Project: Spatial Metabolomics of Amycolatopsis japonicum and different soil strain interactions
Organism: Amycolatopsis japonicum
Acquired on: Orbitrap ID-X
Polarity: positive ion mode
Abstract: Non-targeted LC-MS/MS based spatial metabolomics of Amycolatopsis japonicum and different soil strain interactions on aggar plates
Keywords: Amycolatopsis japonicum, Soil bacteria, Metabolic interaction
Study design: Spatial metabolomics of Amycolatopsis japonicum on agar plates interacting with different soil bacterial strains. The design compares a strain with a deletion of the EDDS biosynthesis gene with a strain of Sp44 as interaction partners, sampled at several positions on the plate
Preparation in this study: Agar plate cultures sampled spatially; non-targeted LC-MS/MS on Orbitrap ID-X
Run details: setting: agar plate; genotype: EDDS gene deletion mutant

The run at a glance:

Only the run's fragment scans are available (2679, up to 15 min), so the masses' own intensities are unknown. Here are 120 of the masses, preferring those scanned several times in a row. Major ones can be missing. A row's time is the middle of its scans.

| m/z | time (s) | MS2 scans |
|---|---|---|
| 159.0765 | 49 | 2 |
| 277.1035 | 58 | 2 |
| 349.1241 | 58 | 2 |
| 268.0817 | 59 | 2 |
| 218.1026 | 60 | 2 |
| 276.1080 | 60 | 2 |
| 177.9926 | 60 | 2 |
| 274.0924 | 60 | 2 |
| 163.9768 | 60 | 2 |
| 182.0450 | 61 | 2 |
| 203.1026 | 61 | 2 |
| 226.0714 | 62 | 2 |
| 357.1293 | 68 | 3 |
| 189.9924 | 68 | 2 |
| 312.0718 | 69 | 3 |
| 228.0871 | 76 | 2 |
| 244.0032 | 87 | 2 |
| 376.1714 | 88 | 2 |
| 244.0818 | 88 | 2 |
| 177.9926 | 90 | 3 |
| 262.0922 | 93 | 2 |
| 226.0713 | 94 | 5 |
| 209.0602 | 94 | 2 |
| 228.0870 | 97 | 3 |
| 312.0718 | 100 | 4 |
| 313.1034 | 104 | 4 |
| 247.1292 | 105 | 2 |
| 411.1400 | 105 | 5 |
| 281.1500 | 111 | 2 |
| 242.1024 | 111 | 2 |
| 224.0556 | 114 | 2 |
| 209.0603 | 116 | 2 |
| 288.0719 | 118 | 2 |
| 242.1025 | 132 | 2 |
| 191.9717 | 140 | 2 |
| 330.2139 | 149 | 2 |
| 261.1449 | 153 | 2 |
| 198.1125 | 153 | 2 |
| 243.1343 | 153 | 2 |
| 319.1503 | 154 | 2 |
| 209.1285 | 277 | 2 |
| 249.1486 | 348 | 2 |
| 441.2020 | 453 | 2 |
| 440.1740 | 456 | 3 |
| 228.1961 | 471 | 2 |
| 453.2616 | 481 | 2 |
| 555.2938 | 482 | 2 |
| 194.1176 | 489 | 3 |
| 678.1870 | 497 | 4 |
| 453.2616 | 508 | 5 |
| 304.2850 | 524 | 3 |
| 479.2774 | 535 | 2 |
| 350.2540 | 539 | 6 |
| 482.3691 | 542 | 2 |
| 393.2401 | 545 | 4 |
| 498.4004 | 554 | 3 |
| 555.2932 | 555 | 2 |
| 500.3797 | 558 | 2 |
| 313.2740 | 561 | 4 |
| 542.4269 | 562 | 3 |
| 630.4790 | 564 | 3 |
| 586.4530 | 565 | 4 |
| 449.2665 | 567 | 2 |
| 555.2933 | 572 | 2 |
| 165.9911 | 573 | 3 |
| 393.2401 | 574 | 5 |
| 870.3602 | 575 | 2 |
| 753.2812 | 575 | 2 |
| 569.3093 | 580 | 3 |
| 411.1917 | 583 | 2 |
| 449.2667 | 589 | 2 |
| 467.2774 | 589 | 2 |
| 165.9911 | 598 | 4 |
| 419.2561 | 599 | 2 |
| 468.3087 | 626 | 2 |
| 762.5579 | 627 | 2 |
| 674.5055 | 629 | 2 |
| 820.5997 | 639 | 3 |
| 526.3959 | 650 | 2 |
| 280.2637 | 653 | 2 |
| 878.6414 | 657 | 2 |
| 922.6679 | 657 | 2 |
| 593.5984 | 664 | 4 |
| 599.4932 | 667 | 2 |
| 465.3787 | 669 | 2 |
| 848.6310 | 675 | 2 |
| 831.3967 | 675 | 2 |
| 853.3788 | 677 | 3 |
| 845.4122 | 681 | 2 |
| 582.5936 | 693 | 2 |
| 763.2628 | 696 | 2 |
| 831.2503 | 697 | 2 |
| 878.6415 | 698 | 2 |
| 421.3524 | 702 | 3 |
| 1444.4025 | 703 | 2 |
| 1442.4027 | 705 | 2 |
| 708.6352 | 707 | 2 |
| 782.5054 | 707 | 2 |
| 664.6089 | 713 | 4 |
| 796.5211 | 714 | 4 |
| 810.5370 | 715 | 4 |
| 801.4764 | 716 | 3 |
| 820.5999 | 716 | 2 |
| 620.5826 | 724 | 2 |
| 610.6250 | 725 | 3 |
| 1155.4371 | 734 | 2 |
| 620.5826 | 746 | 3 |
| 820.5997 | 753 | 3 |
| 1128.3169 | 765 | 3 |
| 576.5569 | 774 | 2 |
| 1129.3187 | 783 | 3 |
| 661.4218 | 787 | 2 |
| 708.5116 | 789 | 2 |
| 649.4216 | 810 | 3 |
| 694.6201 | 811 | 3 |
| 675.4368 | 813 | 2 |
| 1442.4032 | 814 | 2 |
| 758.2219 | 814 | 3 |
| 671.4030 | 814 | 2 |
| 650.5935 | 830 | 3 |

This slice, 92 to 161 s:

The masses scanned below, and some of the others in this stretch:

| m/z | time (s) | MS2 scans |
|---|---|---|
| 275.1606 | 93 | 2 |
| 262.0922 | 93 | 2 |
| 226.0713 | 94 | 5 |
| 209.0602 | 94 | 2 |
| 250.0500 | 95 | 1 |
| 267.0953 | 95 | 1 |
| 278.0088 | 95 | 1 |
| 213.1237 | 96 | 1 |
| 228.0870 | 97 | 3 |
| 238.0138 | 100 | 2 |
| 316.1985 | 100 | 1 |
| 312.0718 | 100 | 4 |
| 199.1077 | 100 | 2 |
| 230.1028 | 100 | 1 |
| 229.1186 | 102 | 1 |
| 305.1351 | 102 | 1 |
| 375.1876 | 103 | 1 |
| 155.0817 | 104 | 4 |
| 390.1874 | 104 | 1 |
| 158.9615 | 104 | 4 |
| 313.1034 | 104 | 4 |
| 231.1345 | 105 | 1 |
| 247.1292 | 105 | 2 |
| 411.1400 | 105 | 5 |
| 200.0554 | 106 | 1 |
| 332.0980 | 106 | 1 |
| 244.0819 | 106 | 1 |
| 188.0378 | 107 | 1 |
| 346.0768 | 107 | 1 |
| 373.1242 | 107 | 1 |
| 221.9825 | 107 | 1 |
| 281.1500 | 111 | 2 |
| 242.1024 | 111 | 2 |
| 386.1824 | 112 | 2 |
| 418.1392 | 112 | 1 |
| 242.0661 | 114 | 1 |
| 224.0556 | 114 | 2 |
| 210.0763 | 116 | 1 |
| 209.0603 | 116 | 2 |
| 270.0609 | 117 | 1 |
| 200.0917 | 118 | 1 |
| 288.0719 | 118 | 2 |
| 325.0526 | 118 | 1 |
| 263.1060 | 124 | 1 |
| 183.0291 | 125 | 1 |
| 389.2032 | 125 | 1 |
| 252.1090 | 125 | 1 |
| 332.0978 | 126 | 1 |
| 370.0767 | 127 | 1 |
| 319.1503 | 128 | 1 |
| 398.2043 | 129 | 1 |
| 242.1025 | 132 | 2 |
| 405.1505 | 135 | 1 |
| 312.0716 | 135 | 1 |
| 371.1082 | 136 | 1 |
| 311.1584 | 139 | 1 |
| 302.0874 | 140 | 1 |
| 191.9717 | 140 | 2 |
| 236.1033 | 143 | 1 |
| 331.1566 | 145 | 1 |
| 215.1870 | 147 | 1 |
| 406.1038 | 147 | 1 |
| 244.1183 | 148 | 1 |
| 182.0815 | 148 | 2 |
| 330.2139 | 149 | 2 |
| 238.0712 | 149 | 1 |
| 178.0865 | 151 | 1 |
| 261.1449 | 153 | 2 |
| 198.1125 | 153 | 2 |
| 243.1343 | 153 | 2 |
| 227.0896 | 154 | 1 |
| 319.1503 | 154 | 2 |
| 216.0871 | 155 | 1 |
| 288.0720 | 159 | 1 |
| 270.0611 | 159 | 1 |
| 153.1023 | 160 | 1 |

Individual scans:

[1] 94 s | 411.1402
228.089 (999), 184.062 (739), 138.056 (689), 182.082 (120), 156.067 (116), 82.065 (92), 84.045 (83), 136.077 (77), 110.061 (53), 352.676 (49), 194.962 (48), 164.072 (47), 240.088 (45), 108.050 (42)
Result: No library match. Formula: undetermined. Low-mass fragments fit 84.045 C4H6NO+, 82.065 C5H8N+.

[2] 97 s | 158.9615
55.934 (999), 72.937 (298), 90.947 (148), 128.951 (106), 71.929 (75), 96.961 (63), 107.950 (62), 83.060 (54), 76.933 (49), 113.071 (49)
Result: Likely salt cluster ion. Estimated probability 0.80.

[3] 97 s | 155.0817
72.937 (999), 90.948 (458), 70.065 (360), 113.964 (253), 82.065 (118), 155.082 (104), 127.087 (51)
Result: Tentative composition C7H11N2O2+. May be an in-source fragment. Some main peaks are unassigned, so the spectrum may be mixed.

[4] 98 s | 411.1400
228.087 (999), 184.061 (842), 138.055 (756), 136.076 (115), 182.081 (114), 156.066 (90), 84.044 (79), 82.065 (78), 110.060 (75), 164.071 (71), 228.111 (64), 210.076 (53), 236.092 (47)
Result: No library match. Formula: undetermined. Low-mass fragments fit 156.066 C7H10NO3+, 138.055 C7H8NO2+, 136.076 C8H10NO+, 110.060 C6H8NO+, 84.044 C4H6NO+, 82.065 C5H8N+.

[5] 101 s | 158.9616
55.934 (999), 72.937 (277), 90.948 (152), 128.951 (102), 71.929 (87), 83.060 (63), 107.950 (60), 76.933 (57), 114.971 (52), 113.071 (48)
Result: Likely salt cluster ion. Estimated probability 0.80.

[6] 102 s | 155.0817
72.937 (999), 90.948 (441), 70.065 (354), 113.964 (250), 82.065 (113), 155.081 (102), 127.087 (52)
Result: Tentative composition C7H11N2O2+. May be an in-source fragment. Some main peaks are unassigned, so the spectrum may be mixed.

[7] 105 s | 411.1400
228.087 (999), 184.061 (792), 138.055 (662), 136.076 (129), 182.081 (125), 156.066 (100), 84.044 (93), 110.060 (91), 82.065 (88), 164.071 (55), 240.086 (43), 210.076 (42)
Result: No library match. Formula candidates: C18H23N2O9+ 0.87. The first would be C18H22N2O9 as [M+H]+. If C18H23N2O9+: assigned product ions: 240.086 C11H14NO5+, 228.087 C10H14NO5+, 210.076 C10H12NO4+, 184.061 C8H10NO4+, 182.081 C9H12NO3+, 164.071 C9H10NO2+, 156.066 C7H10NO3+, 138.055 C7H8NO2+, 136.076 C8H10NO+, 110.060 C6H8NO+, 84.044 C4H6NO+, 82.065 C5H8N+.

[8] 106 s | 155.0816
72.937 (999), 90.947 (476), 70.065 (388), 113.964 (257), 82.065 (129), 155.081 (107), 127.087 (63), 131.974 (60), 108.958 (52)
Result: Tentative composition C7H11N2O2+. Some main peaks are unassigned, so the spectrum may be mixed.

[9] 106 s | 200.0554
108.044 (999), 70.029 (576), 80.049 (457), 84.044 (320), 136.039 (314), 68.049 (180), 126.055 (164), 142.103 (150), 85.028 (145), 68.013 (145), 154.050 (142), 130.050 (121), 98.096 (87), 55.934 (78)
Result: C8H10NO5+; most likely C8H9NO5 as [M+H]+. No structure assigned. Estimated probability 0.95.
Candidates for C8H9NO5 [M+H]+, with the chance of each: Clavulanic acid, O=C(O)C1C(=CCO)OC2CC(=O)N21 0.36 | 2-[6-(carboxymethyl)-2H-1,4-oxazin-3-yl]acetic acid, O=C(O)CC1=CN=C(CC(=O)O)CO1 0.14 | 2-(prop-2-ynoylamino)pentanedioic acid, C#CC(=O)NC(CCC(=O)O)C(=O)O 0.09 | O=CC=C1NC(CCC(=O)O)C(=O)O1 0.07 | none of these 0.34
Peaks: 68.013 = C3H2NO+ loss of C5H8O4 | 68.049 = C4H6N+ loss of C4H4O5 | 70.029 = C3H4NO+ loss of C5H6O4 | 80.049 = C5H6N+ loss of C3H4O5 | 84.044 = C4H6NO+ loss of C4H4O4 | 85.028 = C4H5O2+ loss of C4H5NO3 | 108.044 = C6H6NO+ loss of C2H4O4 | 126.055 = C6H8NO2+ loss of C2H2O3 | 130.050 = C5H8NO3+ loss of C3H2O2 | 136.039 = C7H6NO2+ loss of CH2O2 + H2O | 154.050 = C7H8NO3+ loss of CH2O2

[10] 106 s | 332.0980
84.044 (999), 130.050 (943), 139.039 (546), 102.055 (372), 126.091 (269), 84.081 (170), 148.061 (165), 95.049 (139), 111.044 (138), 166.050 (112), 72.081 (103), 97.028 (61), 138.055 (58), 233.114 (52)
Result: Ion formula C13H18NO9+; adduct and structure open. Estimated probability 1.00. Likely class: Carboxylic acids and derivatives.
Peaks: 72.081 = C4H10N+ | 84.044 = C4H6NO+ | 84.081 = C5H10N+ | 95.049 = C6H7O+ | 97.028 = C5H5O2+ | 102.055 = C4H8NO2+ | 111.044 = C6H7O2+ | 126.091 = C7H12NO+ | 130.050 = C5H8NO3+ | 138.055 = C7H8NO2+ loss of C6H10O7 | 139.039 = C7H7O3+ loss of C6H11NO6 | 148.061 = C5H10NO4+ loss of C8H8O5 | 166.050 = C8H8NO3+ loss of C5H10O6

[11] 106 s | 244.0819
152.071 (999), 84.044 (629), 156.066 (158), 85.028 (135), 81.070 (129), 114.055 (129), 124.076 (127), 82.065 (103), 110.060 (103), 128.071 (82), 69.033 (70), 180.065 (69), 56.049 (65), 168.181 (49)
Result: Tentatively 2-(3-methyl-2,5-dioxopyrrolidin-1-yl)pentanedioic acid, CC1CC(=O)N(C(CCC(=O)O)C(=O)O)C1=O (C10H13NO6, [M+H]+). Estimated probability 0.52. Likely class: Carboxylic acids and derivatives.
Candidates, with the chance of each: 2-(3-methyl-2,5-dioxopyrrolidin-1-yl)pentanedioic acid, CC1CC(=O)N(C(CCC(=O)O)C(=O)O)C1=O as [M+H]+ 0.52 | 2-(2,6-dioxopiperidin-1-yl)pentanedioic acid, O=C(O)CCC(C(=O)O)N1C(=O)CCCC1=O as [M+H]+ 0.20 | CC(CC(=O)O)C(=O)NC(CCC(=O)O)C(=O)O as [M+H-H2O]+ 0.04 | none of these 0.24
Peaks: 56.049 = C3H6N+ loss of C7H8O6 | 69.033 = C4H5O+ loss of C6H9NO5 | 81.070 = C6H9+ loss of C4H5NO6 | 82.065 = C5H8N+ loss of C5H6O6 | 84.044 = C4H6NO+ loss of C6H8O5 | 85.028 = C4H5O2+ loss of C6H9NO4 | 110.060 = C6H8NO+ loss of C4H6O5 | 114.055 = C5H8NO2+ loss of C5H6O4 | 124.076 = C7H10NO+ loss of C3H4O5 | 128.071 = C6H10NO2+ loss of C4H4O4 | 152.071 = C8H10NO2+ loss of C2H4O4 | 156.066 = C7H10NO3+ loss of C3H4O3 | 180.065 = C9H10NO3+ loss of CH2O2 + H2O

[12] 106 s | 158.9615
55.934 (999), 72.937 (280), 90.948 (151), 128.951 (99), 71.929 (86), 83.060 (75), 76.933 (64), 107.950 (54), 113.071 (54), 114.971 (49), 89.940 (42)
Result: Likely salt cluster ion. Estimated probability 0.80.

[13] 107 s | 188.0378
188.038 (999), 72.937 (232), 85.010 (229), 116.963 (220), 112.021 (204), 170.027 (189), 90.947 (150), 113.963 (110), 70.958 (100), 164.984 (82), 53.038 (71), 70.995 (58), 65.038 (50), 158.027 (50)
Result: C7H10NO3S+; most likely C7H9NO3S as [M+H]+. No structure assigned. Estimated probability 0.95. Likely class: Azoles.
Candidates for C7H9NO3S [M+H]+, with the chance of each: 5-(2-hydroxyethyl)-4-methyl-1,3-thiazole-2-carboxylic acid, Cc1nc(C(=O)O)sc1CCO 0.19 | none of these 0.81
Peaks: 53.038 = C4H5+ loss of C3H5NO3S | 65.038 = C5H5+ loss of C2H5NO3S | 70.995 = C3H3S+ loss of C4H7NO3 | 85.010 = C4H5S+ loss of C3H5NO3 | 112.021 = C5H6NS+ loss of C2H4O3 | 113.963 = C3NO2S+ loss of C4H10O | 116.963 = C3HO3S+ loss of C4H9N | 158.027 = C6H8NO2S+ loss of CH2O | 170.027 = C7H8NO2S+ loss of H2O | 188.038 = precursor

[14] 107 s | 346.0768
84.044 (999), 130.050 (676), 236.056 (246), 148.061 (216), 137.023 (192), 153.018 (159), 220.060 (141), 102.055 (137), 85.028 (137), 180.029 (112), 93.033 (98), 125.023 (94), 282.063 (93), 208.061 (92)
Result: Tentative composition C13H16NO10+. Estimated probability 0.89. Likely class: Carboxylic acids and derivatives.
Peaks: 84.044 = C4H6NO+ | 85.028 = C4H5O2+ | 93.033 = C6H5O+ | 102.055 = C4H8NO2+ | 125.023 = C6H5O3+ | 130.050 = C5H8NO3+ | 137.023 = C7H5O3+ | 148.061 = C5H10NO4+ loss of C8H6O6 | 153.018 = C7H5O4+ loss of C6H11NO6 | 180.029 = C8H6NO4+ loss of C5H10O6 | 208.061 = C10H10NO4+ loss of C3H6O6 | 220.060 = C11H10NO4+ loss of C2H6O6 | 236.056 = C11H10NO5+ loss of C2H6O5

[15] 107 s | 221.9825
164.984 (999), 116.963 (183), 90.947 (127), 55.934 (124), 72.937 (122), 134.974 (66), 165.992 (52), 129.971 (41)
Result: Likely inorganic or metal-containing ion. Estimated probability 0.80.

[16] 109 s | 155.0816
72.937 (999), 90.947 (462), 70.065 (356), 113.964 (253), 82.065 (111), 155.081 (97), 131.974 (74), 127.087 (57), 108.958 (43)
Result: Ion formula C7H11N2O2+; adduct and structure open. Some main peaks are unassigned, so the spectrum may be mixed.

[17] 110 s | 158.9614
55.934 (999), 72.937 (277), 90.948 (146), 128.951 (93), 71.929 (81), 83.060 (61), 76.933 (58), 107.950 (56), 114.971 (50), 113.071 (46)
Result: Likely salt cluster ion. Estimated probability 0.80.

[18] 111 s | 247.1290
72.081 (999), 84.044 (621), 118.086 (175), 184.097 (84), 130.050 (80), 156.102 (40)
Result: [M+H]+ of C10H18N2O5, probably gamma-glutamylvaline, CC(C)C(NC(=O)CCC(N)C(=O)O)C(=O)O. Estimated probability 0.71. Likely class: Carboxylic acids and derivatives.
Candidates for C10H18N2O5 [M+H]+, with the chance of each: gamma-glutamylvaline, CC(C)C(NC(=O)CCC(N)C(=O)O)C(=O)O 0.71 | 2-amino-5-[[(1S)-1-carboxybutyl]amino]-5-oxopentanoic acid, CCCC(NC(=O)CCC(N)C(=O)O)C(=O)O 0.04 | none of these 0.25
Peaks: 72.081 = C4H10N+ valine immonium | 84.044 = C4H6NO+ loss of C6H13NO4 | 118.086 = C5H12NO2+ (*NC(C(=O)O)C(C)C) | 130.050 = C5H8NO3+ (*C(=O)CCC(N)C(=O)O) | 156.102 = C8H14NO2+ loss of C2H5NO3 | 184.097 = C9H14NO3+ loss of CH5NO2

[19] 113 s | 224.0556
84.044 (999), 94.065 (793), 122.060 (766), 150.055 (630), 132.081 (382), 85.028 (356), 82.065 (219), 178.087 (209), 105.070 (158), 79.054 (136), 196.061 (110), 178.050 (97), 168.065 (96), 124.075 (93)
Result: Ion formula C10H10NO5+; adduct and structure open. Estimated probability 0.96.
Peaks: 79.054 = C6H7+ loss of C4H3NO5 | 84.044 = C4H6NO+ loss of C6H4O4 | 85.028 = C4H5O2+ loss of C6H5NO3 | 94.065 = C6H8N+ loss of C4H2O5 | 105.070 = C8H9+ loss of C2HNO5 | 122.060 = C7H8NO+ loss of C3H2O4 | 124.075 = C7H10NO+ loss of C3O4 | 150.055 = C8H8NO2+ loss of C2H2O3 | 168.065 = C8H10NO3+ loss of C2O2 | 178.050 = C9H8NO3+ loss of CH2O2 | 196.061 = C9H10NO4+ loss of CO

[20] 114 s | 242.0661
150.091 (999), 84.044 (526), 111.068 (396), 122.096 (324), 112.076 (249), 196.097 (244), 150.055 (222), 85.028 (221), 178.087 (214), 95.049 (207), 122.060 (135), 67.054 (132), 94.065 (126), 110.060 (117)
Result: Ion formula C10H12NO6+; adduct and structure open. Estimated probability 0.99.
Candidates, with the chance of each: O=C(O)CCC(C(=O)O)N1C(=O)CCC1C(=O)O as [M+H-H2O]+ (in silico) 0.13 | 2-(3-methyl-2,5-dioxopyrrol-1-yl)pentanedioic acid, CC1=CC(=O)N(C(CCC(=O)O)C(=O)O)C1=O as [M+H]+ 0.04 | O=C(O)CCC(NC(=O)C1CCC(=O)O1)C(=O)O as [M+H-H2O]+ (in silico) 0.04 | O=CCCC(=O)C(=O)NC(CCC(=O)O)C(=O)O as [M+H-H2O]+ (in silico) 0.03 | none of these 0.76
Peaks: 67.054 = C5H7+ loss of C5H5NO6 | 84.044 = C4H6NO+ loss of C6H6O5 | 85.028 = C4H5O2+ loss of C6H7NO4 | 94.065 = C6H8N+ loss of C4H4O6 | 95.049 = C6H7O+ loss of C4H5NO5 | 110.060 = C6H8NO+ loss of C4H4O5 | 112.076 = C6H10NO+ loss of C4H2O5 | 122.060 = C7H8NO+ loss of C3H4O5 | 150.055 = C8H8NO2+ loss of C2H4O4

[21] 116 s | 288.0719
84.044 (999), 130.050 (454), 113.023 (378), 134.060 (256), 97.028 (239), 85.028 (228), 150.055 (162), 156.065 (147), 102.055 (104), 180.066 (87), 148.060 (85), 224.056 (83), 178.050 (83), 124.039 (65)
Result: Tentative composition C11H14NO8+. Estimated probability 0.81. Likely class: Carboxylic acids and derivatives.
Peaks: 84.044 = C4H6NO+ | 85.028 = C4H5O2+ | 97.028 = C5H5O2+ loss of C6H9NO6 | 102.055 = C4H8NO2+ loss of C7H6O6 | 113.023 = C5H5O3+ loss of C6H9NO5 | 124.039 = C6H6NO2+ loss of C5H8O6 | 130.050 = C5H8NO3+ loss of C6H6O5 | 134.060 = C8H8NO+ loss of C3H6O7 | 148.060 = C5H10NO4+ loss of C6H4O4 | 150.055 = C8H8NO2+ loss of C3H6O6 | 156.065 = C7H10NO3+ loss of C4H4O5 | 178.050 = C9H8NO3+ loss of C2H6O5 | 180.066 = C9H10NO3+ loss of C2H4O5 | 224.056 = C10H10NO5+ loss of CH2O2 + H2O

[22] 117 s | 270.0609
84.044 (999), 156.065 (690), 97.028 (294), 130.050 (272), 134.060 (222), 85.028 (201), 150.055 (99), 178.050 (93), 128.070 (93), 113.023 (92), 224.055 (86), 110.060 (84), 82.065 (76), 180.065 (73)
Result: Ion formula C11H12NO7+; adduct and structure open. Estimated probability 0.99. Likely class: Carboxylic acids and derivatives.
Peaks: 82.065 = C5H8N+ loss of C6H4O7 | 84.044 = C4H6NO+ loss of C7H6O6 | 85.028 = C4H5O2+ loss of C7H7NO5 | 97.028 = C5H5O2+ loss of C6H7NO5 | 110.060 = C6H8NO+ loss of C5H4O6 | 113.023 = C5H5O3+ loss of C6H7NO4 | 130.050 = C5H8NO3+ loss of C6H4O4 | 134.060 = C8H8NO+ loss of C3H4O6 | 150.055 = C8H8NO2+ loss of C3H4O5 | 156.065 = C7H10NO3+ loss of C4H2O4 | 178.050 = C9H8NO3+ loss of C2H4O4 | 180.065 = C9H10NO3+ loss of C2H2O4 | 224.055 = C10H10NO5+ loss of CH2O2

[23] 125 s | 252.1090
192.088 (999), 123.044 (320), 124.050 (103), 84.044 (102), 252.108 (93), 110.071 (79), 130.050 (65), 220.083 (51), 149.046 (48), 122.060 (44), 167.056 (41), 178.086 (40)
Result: C10H14N5O3+; most likely C10H13N5O3 as [M+H]+. No structure assigned. Estimated probability 0.96.
Candidates for C10H13N5O3 [M+H]+, with the chance of each: COC(=O)C(C)Nc1nc2c(cnn2C)c(=O)[nH]1 (in silico) 0.12 | none of these 0.88
Peaks: 84.044 = C4H6NO+ loss of C6H8N4O2 | 110.071 = C5H8N3+ loss of C5H6N2O3 | 122.060 = C7H8NO+ loss of C3H6N4O2 | 123.044 = C7H7O2+ loss of C3H7N5O | 124.050 = C5H6N3O+ loss of C5H8N2O2 | 130.050 = C5H8NO3+ loss of C5H6N4 | 149.046 = C6H5N4O+ loss of C4H9NO2 | 167.056 = C6H7N4O2+ loss of C4H7NO | 192.088 = C8H10N5O+ loss of C2H4O2 | 220.083 = C9H10N5O2+ loss of CH4O | 252.108 = precursor

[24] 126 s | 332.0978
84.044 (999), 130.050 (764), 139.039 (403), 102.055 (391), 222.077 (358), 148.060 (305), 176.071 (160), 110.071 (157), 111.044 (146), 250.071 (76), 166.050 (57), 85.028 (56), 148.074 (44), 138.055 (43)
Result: Ion formula C13H18NO9+; adduct and structure open. Estimated probability 1.00. Likely class: Carboxylic acids and derivatives.
Peaks: 84.044 = C4H6NO+ | 85.028 = C4H5O2+ | 102.055 = C4H8NO2+ | 111.044 = C6H7O2+ | 130.050 = C5H8NO3+ | 138.055 = C7H8NO2+ loss of C6H10O7 | 139.039 = C7H7O3+ loss of C6H11NO6 | 148.060 = C5H10NO4+ loss of C8H8O5 | 166.050 = C8H8NO3+ loss of C5H10O6 | 176.071 = C10H10NO2+ loss of C3H8O7 | 222.077 = C11H12NO4+ loss of C2H6O5 | 250.071 = C12H12NO5+

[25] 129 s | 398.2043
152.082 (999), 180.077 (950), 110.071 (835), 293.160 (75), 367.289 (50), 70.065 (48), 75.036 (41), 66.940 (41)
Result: C17H28N5O6+; most likely C17H27N5O6 as [M+H]+. No structure assigned. Estimated probability 0.96. Likely class: Polypeptides.
Candidates for C17H27N5O6 [M+H]+, with the chance of each: CC(=O)NC(Cc1cnc[nH]1)C(=O)NC(CC(C)C)C(=O)NC(CO)C(=O)O (in silico) 0.08 | CCC(C)C(NC(=O)C(Cc1cnc[nH]1)NC(C)=O)C(=O)NC(CO)C(=O)O (in silico) 0.04 | none of these 0.88
Peaks: 70.065 = C4H8N+ | 110.071 = C5H8N3+ | 152.082 = C7H10N3O+ | 180.077 = C8H10N3O2+ | 293.160 = C14H21N4O3+ loss of C3H7NO3

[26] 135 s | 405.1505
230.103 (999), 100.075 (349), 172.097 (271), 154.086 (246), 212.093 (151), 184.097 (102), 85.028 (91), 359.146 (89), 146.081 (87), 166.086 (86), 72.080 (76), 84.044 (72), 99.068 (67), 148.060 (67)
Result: C16H25N2O10+; most likely C16H24N2O10 as [M+H]+. No structure assigned. Estimated probability 0.83. Likely class: Carboxylic acids and derivatives.
Peaks: 72.080 = C4H10N+ | 84.044 = C4H6NO+ | 85.028 = C4H5O2+ | 100.075 = C5H10NO+ | 146.081 = C6H12NO3+ | 148.060 = C5H10NO4+ | 154.086 = C8H12NO2+ | 166.086 = C9H12NO2+ | 172.097 = C8H14NO3+ | 184.097 = C9H14NO3+ | 230.103 = C10H16NO5+ loss of C6H9NO5

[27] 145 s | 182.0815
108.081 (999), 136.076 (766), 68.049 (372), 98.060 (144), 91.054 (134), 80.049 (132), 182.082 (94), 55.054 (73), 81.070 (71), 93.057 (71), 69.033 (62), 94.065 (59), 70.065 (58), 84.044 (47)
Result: C9H12NO3+; most likely C9H11NO3 as [M+H]+. No structure assigned. Estimated probability 0.82.
Peaks: 55.054 = C4H7+ loss of C5H5NO3 | 68.049 = C4H6N+ loss of C5H6O3 | 69.033 = C4H5O+ loss of C5H7NO2 | 70.065 = C4H8N+ loss of C5H4O3 | 80.049 = C5H6N+ loss of C4H6O3 | 81.070 = C6H9+ loss of C3H3NO3 | 84.044 = C4H6NO+ loss of C5H6O2 | 91.054 = C7H7+ loss of C2H5NO3 | 94.065 = C6H8N+ loss of C3H4O3 | 98.060 = C5H8NO+ loss of C4H4O2 | 108.081 = C7H10N+ loss of C2H2O3 | 136.076 = C8H10NO+ loss of CH2O2 | 182.082 = precursor

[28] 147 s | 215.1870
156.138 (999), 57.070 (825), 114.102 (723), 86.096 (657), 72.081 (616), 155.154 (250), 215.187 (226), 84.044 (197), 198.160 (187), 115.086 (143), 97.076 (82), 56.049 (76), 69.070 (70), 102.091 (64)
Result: C10H23N4O+; most likely C10H22N4O as [M+H]+. No structure assigned. Estimated probability 0.96.
Candidates for C10H22N4O [M+H]+, with the chance of each: CC(C)CC(=O)NCCCCNC(=N)N (in silico) 0.10 | N-[4-(diaminomethylideneamino)butyl]pentanamide, CCCCC(=O)NCCCCNC(=N)N (in silico) 0.03 | none of these 0.87
Peaks: 56.049 = C3H6N+ loss of C7H17N3O | 57.070 = C4H9+ loss of C6H14N4O | 69.070 = C5H9+ loss of C5H14N4O | 72.081 = C4H10N+ loss of C6H13N3O | 84.044 = C4H6NO+ loss of C6H17N3 | 86.096 = C5H12N+ loss of C5H11N3O | 97.076 = C5H9N2+ loss of C5H14N2O | 102.091 = C5H12NO+ loss of C5H11N3 | 114.102 = C5H12N3+ loss of C5H11NO | 115.086 = C5H11N2O+ loss of C5H12N2 | 155.154 = C9H19N2+ loss of CH4N2O | 156.138 = C9H18NO+ loss of CH5N3 | 198.160 = C10H20N3O+ loss of NH3 | 215.187 = precursor

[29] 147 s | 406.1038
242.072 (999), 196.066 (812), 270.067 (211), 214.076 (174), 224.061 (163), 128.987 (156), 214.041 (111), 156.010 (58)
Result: Ion C16H19F3N3O4S+; neutral C16H18F3N3O4S, RDBE 8; structure open.
Peaks: 214.076 = C12H9FN3+ | 224.061 = C13H7FN3+ | 242.072 = C13H9FN3O+ | 270.067 = C14H9FN3O2+

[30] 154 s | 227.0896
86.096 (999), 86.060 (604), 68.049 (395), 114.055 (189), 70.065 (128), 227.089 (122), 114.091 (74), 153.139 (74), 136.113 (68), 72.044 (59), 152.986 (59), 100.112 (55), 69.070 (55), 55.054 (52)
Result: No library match. Formula: undetermined. Low-mass fragments fit 86.060 C4H8NO+, 72.044 C3H6NO+, 70.065 C4H8N+, 69.070 C5H9+, 68.049 C4H6N+, 55.054 C4H7+.

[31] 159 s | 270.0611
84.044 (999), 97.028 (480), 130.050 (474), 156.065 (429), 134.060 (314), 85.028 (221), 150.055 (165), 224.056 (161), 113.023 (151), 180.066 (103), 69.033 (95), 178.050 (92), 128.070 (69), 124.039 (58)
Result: Ion formula C11H12NO7+; adduct and structure open. Estimated probability 0.99. Likely class: Carboxylic acids and derivatives.
Peaks: 69.033 = C4H5O+ | 84.044 = C4H6NO+ loss of C7H6O6 | 85.028 = C4H5O2+ loss of C7H7NO5 | 97.028 = C5H5O2+ loss of C6H7NO5 | 113.023 = C5H5O3+ loss of C6H7NO4 | 124.039 = C6H6NO2+ loss of C5H6O5 | 130.050 = C5H8NO3+ loss of C6H4O4 | 134.060 = C8H8NO+ loss of C3H4O6 | 150.055 = C8H8NO2+ loss of C3H4O5 | 156.065 = C7H10NO3+ loss of C4H2O4 | 178.050 = C9H8NO3+ loss of C2H4O4 | 180.066 = C9H10NO3+ loss of C2H2O4 | 224.056 = C10H10NO5+ loss of CH2O2

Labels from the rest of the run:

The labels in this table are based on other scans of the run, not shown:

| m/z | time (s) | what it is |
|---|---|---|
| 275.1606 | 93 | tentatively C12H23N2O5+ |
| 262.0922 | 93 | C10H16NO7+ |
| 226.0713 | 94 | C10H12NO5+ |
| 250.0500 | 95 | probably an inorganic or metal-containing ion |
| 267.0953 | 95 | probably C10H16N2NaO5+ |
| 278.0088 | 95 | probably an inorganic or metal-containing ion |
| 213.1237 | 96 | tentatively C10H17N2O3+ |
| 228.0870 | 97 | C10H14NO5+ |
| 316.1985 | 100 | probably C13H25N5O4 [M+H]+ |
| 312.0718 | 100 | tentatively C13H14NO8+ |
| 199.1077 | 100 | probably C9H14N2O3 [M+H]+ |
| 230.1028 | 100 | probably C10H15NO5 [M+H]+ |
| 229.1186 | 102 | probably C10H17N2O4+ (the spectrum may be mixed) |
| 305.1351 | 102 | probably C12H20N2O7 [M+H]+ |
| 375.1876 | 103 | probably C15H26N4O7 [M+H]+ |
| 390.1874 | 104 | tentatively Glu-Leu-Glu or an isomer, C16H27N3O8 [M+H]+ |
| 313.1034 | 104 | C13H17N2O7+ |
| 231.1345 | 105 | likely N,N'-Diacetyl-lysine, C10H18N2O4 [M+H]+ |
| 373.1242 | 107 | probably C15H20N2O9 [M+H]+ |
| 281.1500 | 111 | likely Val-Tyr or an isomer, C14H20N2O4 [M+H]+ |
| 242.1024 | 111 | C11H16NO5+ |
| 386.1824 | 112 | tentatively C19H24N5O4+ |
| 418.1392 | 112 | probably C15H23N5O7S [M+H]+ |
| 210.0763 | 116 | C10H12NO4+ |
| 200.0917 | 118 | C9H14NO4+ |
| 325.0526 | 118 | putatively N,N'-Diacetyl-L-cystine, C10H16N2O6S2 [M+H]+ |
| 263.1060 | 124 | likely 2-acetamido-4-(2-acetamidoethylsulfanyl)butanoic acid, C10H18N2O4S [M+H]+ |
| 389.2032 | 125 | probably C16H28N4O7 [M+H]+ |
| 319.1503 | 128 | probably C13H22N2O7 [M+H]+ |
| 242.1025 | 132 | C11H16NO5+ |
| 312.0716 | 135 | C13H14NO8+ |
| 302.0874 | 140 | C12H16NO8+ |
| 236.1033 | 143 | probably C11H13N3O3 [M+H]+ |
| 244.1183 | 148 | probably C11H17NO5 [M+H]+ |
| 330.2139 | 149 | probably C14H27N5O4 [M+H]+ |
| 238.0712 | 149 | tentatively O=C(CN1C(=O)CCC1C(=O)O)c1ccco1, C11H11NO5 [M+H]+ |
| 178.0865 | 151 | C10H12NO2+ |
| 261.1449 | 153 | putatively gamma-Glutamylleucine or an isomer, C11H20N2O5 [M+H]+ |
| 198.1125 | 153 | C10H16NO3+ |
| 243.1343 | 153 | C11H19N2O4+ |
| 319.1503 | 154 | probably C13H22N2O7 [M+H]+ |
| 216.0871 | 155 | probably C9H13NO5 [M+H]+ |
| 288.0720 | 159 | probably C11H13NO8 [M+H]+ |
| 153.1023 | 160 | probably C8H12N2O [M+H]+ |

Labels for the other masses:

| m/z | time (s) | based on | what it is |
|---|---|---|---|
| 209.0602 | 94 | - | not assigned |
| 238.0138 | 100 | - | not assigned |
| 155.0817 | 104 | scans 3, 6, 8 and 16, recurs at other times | tentatively C7H11N2O2+ (the spectrum may be mixed) (perhaps background, or a peak's tail) |
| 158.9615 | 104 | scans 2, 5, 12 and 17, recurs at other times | probably a salt cluster ion (perhaps background, or a peak's tail) |
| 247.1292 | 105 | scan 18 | likely gamma-glutamylvaline, C10H18N2O5 [M+H]+ |
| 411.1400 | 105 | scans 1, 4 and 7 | not assigned |
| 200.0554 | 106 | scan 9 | probably C8H9NO5 [M+H]+ |
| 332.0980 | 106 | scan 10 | C13H18NO9+ |
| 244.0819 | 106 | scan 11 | tentatively 2-(3-methyl-2,5-dioxopyrrolidin-1-yl)pentanedioic acid, C10H13NO6 [M+H]+ |
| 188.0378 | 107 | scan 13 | probably C7H9NO3S [M+H]+ |
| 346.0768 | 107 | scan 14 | tentatively C13H16NO10+ |
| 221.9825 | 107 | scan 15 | probably an inorganic or metal-containing ion |
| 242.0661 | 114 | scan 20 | C10H12NO6+ |
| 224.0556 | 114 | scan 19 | C10H10NO5+ |
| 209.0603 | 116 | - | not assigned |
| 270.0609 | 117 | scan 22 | C11H12NO7+ |
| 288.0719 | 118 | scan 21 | tentatively C11H14NO8+ |
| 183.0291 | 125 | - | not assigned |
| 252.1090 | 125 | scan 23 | probably C10H13N5O3 [M+H]+ |
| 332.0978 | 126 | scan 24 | C13H18NO9+ |
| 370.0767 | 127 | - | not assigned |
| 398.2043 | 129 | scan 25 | probably C17H27N5O6 [M+H]+ |
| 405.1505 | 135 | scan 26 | probably C16H24N2O10 [M+H]+ |
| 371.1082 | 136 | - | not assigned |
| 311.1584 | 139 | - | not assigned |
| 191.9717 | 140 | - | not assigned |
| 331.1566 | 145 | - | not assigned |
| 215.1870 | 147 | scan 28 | probably C10H22N4O [M+H]+ |
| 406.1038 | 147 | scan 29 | C16H19F3N3O4S+ |
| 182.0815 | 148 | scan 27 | probably C9H11NO3 [M+H]+ |
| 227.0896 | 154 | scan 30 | not assigned |
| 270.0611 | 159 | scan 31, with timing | probably [M+H-H2O]+ of the molecule that gives 288.0720 (C11H13NO8) |

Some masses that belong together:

- At 159 s, 2 masses probably come from one molecule, C11H13NO8: 288.0720 [M+H]+ and 270.0611 [M+H-H2O]+.